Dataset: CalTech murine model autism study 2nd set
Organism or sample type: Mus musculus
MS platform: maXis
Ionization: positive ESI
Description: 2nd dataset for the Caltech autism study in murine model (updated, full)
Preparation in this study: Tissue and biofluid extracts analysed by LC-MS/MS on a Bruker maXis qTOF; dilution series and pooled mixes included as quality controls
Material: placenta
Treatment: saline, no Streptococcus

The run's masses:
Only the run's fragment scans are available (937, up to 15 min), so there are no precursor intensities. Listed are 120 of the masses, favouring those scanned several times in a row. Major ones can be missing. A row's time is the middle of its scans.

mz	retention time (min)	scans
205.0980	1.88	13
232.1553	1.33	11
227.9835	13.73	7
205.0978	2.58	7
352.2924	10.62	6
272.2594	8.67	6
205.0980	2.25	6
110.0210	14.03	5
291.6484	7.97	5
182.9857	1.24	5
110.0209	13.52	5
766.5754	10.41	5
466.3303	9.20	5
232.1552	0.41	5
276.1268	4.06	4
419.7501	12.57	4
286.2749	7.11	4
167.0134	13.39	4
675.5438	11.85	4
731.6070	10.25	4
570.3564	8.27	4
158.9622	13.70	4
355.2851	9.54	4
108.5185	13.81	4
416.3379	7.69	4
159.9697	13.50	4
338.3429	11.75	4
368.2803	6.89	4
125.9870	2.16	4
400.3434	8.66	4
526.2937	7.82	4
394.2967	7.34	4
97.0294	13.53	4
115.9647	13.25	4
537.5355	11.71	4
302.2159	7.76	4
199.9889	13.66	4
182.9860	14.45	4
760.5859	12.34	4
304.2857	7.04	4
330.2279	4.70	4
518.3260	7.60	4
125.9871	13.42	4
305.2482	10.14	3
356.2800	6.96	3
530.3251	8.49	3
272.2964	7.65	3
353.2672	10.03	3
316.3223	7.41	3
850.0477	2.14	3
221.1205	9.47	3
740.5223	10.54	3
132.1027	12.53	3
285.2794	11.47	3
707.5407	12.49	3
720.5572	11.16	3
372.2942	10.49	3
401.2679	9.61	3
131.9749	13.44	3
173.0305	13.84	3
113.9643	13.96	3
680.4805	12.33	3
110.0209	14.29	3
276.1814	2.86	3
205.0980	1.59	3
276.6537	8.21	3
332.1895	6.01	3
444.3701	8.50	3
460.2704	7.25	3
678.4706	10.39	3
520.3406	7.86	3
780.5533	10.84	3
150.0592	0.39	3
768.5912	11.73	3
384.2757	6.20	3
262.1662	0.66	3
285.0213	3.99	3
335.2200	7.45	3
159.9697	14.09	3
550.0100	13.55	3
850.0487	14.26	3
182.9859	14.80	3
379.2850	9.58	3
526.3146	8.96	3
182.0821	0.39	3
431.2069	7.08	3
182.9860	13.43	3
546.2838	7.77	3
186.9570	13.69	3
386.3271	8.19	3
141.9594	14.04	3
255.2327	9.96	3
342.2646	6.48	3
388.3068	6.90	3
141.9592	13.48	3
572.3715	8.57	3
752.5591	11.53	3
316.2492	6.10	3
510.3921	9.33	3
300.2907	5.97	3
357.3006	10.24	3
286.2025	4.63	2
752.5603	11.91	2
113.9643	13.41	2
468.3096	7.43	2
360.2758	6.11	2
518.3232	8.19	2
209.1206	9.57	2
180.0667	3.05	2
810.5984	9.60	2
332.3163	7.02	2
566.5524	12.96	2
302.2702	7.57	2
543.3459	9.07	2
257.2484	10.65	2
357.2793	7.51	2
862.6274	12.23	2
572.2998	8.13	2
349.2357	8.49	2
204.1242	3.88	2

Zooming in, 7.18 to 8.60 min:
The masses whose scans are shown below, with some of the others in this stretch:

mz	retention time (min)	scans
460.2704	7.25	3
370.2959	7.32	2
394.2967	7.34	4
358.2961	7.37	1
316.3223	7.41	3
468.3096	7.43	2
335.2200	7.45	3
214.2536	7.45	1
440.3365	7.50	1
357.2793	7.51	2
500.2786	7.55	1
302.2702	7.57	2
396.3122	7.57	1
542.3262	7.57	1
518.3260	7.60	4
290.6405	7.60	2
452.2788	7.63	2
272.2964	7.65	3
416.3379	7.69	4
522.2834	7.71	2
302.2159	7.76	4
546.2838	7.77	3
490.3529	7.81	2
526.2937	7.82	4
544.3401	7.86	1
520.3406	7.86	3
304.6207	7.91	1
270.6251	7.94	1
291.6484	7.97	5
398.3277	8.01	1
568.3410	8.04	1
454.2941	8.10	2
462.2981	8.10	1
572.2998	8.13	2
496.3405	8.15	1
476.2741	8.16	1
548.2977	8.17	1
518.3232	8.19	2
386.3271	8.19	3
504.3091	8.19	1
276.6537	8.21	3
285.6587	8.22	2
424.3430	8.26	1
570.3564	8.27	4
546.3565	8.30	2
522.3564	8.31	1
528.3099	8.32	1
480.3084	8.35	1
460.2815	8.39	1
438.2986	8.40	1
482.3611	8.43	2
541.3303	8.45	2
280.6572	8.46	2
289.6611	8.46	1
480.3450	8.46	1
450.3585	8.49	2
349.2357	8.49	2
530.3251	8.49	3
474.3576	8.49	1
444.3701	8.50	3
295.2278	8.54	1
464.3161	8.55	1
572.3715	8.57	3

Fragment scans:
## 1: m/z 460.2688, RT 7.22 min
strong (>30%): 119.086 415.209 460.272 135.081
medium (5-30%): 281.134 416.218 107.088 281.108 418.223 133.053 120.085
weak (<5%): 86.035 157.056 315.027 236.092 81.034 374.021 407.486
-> Small ions: 135.081 C9H11O+, 119.086 C9H11+.

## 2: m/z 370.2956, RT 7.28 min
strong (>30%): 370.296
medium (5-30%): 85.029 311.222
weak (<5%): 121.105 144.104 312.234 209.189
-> acylcarnitine; CAR 14:1; C21H39NO4; [M+H]+.
Peak assignments: m/z 370.296 C21H40NO4+ (precursor) | m/z 311.222 C18H31O4+ | m/z 85.029 C4H5O2+

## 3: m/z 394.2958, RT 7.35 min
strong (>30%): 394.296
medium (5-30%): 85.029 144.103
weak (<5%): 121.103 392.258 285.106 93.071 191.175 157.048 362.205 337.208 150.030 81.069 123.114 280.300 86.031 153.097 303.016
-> Ion formula probably C23H40NO4+.

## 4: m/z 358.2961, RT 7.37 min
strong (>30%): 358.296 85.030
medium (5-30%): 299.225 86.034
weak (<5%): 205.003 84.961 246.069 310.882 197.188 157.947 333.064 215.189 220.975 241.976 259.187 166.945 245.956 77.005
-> Ion formula probably C20H40NO4+. Likely class: Fatty Acyls.
Peak assignments: m/z 358.296 C20H40NO4+ (precursor) | m/z 85.030 C4H5O2+

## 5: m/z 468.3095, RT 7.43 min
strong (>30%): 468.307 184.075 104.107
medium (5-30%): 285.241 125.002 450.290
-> lysophosphatidylcholine; LPC 14:0; C22H46NO7P; [M+H]+.
Peak assignments: m/z 468.307 C22H47NO7P+ (precursor) | m/z 184.075 C5H15NO4P+ | m/z 104.107 C5H14NO+

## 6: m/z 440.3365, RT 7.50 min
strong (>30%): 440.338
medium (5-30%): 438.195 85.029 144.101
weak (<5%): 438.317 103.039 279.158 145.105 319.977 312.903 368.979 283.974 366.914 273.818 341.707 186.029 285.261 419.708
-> Fragments are those of a acylcarnitine. Mass fits CAR 18:2;O, C25H45NO5, as [M+H]+.
Peak assignments: m/z 440.338 C25H46NO5+ (precursor) | m/z 103.039 C4H7O3+ | m/z 85.029 C4H5O2+

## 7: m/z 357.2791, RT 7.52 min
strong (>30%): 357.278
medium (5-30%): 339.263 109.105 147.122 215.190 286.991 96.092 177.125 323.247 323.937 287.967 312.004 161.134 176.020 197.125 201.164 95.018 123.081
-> Composition C24H37O2+; not identified further. This scan alone may not settle the call.

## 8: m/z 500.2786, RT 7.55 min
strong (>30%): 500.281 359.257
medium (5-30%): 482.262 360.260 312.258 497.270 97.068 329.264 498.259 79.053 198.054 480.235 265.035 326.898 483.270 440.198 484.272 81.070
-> [M+H]+ of LPE 20:5, C25H42NO7P (rule-based lipid annotation).
Peak assignments: m/z 500.281 C25H43NO7P+ (precursor) | m/z 440.198 C22H33O7P+• | m/z 198.054 C5H13NO5P+ | m/z 81.070 C6H9+

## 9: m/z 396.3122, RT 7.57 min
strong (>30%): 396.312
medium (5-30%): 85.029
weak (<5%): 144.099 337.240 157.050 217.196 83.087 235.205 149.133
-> Composition C23H42NO4+; not identified further. Likely class: Fatty Acyls.
Peak assignments: m/z 396.312 C23H42NO4+ (precursor) | m/z 337.240 C20H33O4+ | m/z 217.196 C16H25+ | m/z 157.050 C7H9O4+ | m/z 149.133 C11H17+ | m/z 85.029 C4H5O2+ | m/z 83.087 C6H11+

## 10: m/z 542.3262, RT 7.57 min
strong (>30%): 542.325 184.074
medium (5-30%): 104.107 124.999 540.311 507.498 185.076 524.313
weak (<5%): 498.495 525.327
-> Lipid: LPC 20:5 (C28H48NO7P, [M+H]+).
Peak assignments: m/z 542.325 C28H49NO7P+ (precursor) | m/z 524.313 C28H47NO6P+ | m/z 184.074 C5H15NO4P+ | m/z 104.107 C5H14NO+

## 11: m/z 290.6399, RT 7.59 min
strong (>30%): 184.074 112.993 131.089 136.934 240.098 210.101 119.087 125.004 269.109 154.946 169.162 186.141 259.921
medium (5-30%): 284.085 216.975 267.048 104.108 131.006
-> No confident match or formula.

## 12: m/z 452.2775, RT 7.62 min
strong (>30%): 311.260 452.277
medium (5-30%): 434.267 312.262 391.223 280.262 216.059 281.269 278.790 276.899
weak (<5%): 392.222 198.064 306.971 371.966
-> [M+H]+ of LPE 16:1, C21H42NO7P (rule-based lipid annotation). The chain is known only by its carbons and double bonds.
Peak assignments: m/z 452.277 C21H43NO7P+ (precursor) | m/z 434.267 C21H41NO6P+ | m/z 392.222 C18H35NO6P+ | m/z 311.260 C19H35O3+

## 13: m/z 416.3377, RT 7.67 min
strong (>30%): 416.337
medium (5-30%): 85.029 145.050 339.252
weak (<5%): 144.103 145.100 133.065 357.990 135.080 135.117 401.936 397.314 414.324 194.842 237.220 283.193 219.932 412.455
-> acylcarnitine; CAR 16:0;O; C23H45NO5; [M+H]+.
Peak assignments: m/z 416.337 C23H46NO5+ (precursor) | m/z 145.050 C6H9O4+ | m/z 144.103 C7H14NO2+ | m/z 135.117 C10H15+ | m/z 133.065 C9H9O+ | m/z 85.029 C4H5O2+

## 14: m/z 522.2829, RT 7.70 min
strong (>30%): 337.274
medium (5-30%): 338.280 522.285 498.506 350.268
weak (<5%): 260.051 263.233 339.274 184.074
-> Composition C24H45NO9P+; not identified further. Likely class: Glycerophospholipids.
Peak assignments: m/z 522.285 C24H45NO9P+ (precursor) | m/z 337.274 C21H37O3+ | m/z 184.074 C5H15NO4P+

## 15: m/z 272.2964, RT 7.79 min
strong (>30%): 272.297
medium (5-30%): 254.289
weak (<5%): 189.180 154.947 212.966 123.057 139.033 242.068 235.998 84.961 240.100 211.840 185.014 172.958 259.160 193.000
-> Ion formula probably C17H38NO+. May be an in-source fragment.

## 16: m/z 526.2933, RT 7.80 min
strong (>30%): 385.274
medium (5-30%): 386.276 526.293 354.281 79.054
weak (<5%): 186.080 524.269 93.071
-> LPE 22:6, C27H44NO7P, [M+H]+; lysophosphatidylethanolamine by its class-specific fragments.
Peak assignments: m/z 526.293 C27H45NO7P+ (precursor) | m/z 354.281 C24H36NO+ | m/z 93.071 C7H9+ | m/z 79.054 C6H7+

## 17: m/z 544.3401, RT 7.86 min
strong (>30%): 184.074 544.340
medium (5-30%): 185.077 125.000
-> C28H51NO7P+; most likely C28H50NO7P as [M+H]+. No structure assigned. Likely class: Glycerophospholipids.
Peak assignments: m/z 544.340 C28H51NO7P+ (precursor) | m/z 184.074 C5H15NO4P+ | m/z 125.000 C2H6O4P+

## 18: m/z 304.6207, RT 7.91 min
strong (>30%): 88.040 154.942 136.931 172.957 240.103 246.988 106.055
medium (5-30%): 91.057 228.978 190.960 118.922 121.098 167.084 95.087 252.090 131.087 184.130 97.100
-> Small ions: 88.040 C3H6NO2+.

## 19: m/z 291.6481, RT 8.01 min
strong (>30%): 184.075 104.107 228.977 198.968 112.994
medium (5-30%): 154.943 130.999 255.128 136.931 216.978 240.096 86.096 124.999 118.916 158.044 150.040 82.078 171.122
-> Small ions: 86.096 C5H12N+.

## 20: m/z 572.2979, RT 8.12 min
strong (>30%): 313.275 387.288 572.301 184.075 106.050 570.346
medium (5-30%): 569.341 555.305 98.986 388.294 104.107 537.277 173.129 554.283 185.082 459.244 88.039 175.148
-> Ion formula probably C28H47NO9P+. This scan alone may not settle the call.

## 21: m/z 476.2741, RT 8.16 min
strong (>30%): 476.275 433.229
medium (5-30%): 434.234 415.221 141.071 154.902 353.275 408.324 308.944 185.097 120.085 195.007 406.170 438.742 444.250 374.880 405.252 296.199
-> Ion formula probably C21H44NNaO7P+.

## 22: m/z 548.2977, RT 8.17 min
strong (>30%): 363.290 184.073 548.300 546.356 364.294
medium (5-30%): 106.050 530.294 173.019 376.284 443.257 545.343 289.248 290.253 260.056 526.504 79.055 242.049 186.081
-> Likely the lipid LPS 20:3 (C26H46NO9P, [M+H]+).
Peak assignments: m/z 548.300 C26H47NO9P+ (precursor) | m/z 443.257 C23H40O6P+ | m/z 363.290 C23H39O3+ | m/z 260.056 C13H10NO5+ | m/z 184.073 C5H15NO4P+ | m/z 106.050 C3H8NO3+ | m/z 79.055 C6H7+

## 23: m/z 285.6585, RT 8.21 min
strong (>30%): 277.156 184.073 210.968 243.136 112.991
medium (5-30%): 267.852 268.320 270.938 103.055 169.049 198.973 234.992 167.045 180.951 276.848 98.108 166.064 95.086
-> Not annotated.

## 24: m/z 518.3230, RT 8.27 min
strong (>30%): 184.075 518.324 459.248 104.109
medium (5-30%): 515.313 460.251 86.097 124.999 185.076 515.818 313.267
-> Composition C24H50NNaO7P+; not identified further. This scan alone may not settle the call.

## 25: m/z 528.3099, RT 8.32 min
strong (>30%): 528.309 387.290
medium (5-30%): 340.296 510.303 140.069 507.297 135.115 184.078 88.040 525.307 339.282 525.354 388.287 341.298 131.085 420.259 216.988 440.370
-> Composition C27H47NO7P+; not identified further. This scan alone may not settle the call.

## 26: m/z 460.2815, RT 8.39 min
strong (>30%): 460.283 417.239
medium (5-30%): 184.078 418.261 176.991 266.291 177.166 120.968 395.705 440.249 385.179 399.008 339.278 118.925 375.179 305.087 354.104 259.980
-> Composition C21H44NNaO6P+; not identified further. This ion alone may not settle the call.

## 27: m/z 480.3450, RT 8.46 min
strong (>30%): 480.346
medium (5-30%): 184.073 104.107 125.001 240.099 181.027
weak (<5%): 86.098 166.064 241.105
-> C24H51NO6P+; most likely C24H50NO6P as [M+H]+. No structure assigned. Likely class: Glycerophospholipids.
Peak assignments: m/z 480.346 C24H51NO6P+ (precursor) | m/z 181.027 C5H10O5P+ | m/z 166.064 C5H13NO3P+ | m/z 125.001 C2H6O4P+ | m/z 104.107 C5H14NO+ | m/z 86.098 C5H12N+

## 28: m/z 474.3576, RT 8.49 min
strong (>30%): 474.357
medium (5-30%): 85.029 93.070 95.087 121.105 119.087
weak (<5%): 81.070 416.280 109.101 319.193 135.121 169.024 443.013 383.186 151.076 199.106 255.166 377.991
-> Composition C29H48NO4+; not identified further.

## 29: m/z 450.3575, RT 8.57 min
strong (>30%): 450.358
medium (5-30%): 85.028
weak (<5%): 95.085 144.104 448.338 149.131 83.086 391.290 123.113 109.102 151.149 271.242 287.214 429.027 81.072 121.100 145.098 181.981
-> Ion formula probably C27H48NO4+.

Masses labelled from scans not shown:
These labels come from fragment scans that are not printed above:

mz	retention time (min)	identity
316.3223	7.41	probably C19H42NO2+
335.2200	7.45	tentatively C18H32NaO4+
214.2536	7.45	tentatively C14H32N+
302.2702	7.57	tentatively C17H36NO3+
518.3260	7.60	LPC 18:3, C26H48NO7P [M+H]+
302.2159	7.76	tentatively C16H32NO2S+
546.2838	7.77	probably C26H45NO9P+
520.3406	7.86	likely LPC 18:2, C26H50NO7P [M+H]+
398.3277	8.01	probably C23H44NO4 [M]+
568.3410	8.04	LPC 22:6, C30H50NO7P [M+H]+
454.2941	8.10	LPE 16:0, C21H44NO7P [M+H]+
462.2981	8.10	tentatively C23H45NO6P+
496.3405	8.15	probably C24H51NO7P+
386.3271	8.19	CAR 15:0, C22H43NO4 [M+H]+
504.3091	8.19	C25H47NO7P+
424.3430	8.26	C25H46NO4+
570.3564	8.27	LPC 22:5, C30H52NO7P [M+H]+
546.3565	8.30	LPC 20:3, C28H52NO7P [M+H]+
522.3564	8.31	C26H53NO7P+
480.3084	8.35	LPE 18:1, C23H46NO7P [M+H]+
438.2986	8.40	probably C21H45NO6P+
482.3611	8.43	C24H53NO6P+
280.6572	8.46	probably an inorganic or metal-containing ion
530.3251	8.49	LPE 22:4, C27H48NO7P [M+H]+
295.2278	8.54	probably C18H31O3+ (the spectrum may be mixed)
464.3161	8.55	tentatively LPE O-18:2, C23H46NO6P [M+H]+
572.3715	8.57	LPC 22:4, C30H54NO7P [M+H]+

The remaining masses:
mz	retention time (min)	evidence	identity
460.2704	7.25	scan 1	not assigned
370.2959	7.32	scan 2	CAR 14:1, C21H39NO4 [M+H]+
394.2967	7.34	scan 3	tentatively C23H40NO4+
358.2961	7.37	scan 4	tentatively C20H40NO4+
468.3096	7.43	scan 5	LPC 14:0, C22H46NO7P [M+H]+
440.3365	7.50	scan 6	CAR 18:2;O, C25H45NO5 [M+H]+
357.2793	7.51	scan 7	probably C24H37O2+
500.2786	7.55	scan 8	LPE 20:5, C25H42NO7P [M+H]+
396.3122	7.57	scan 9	C23H42NO4+
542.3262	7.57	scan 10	LPC 20:5, C28H48NO7P [M+H]+
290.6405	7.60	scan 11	not assigned
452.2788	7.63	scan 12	LPE 16:1, C21H42NO7P [M+H]+
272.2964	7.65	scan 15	tentatively C17H38NO+
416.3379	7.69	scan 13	CAR 16:0;O, C23H45NO5 [M+H]+
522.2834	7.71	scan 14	C24H45NO9P+
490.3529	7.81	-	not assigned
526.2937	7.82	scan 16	LPE 22:6, C27H44NO7P [M+H]+
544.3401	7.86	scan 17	probably C28H50NO7P [M+H]+
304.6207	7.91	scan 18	not assigned
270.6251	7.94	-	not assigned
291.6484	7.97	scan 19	not assigned
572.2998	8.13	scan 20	tentatively C28H47NO9P+
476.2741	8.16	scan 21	tentatively C21H44NNaO7P+
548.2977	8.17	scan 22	likely LPS 20:3, C26H46NO9P [M+H]+
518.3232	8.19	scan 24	probably C24H50NNaO7P+
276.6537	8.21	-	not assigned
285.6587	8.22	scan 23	not assigned
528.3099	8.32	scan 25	probably C27H47NO7P+
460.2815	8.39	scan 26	probably C21H44NNaO6P+
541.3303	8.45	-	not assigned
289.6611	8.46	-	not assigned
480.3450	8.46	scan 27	probably C24H50NO6P [M+H]+
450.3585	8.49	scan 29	tentatively C27H48NO4+
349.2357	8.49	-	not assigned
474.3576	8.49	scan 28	probably C29H48NO4+
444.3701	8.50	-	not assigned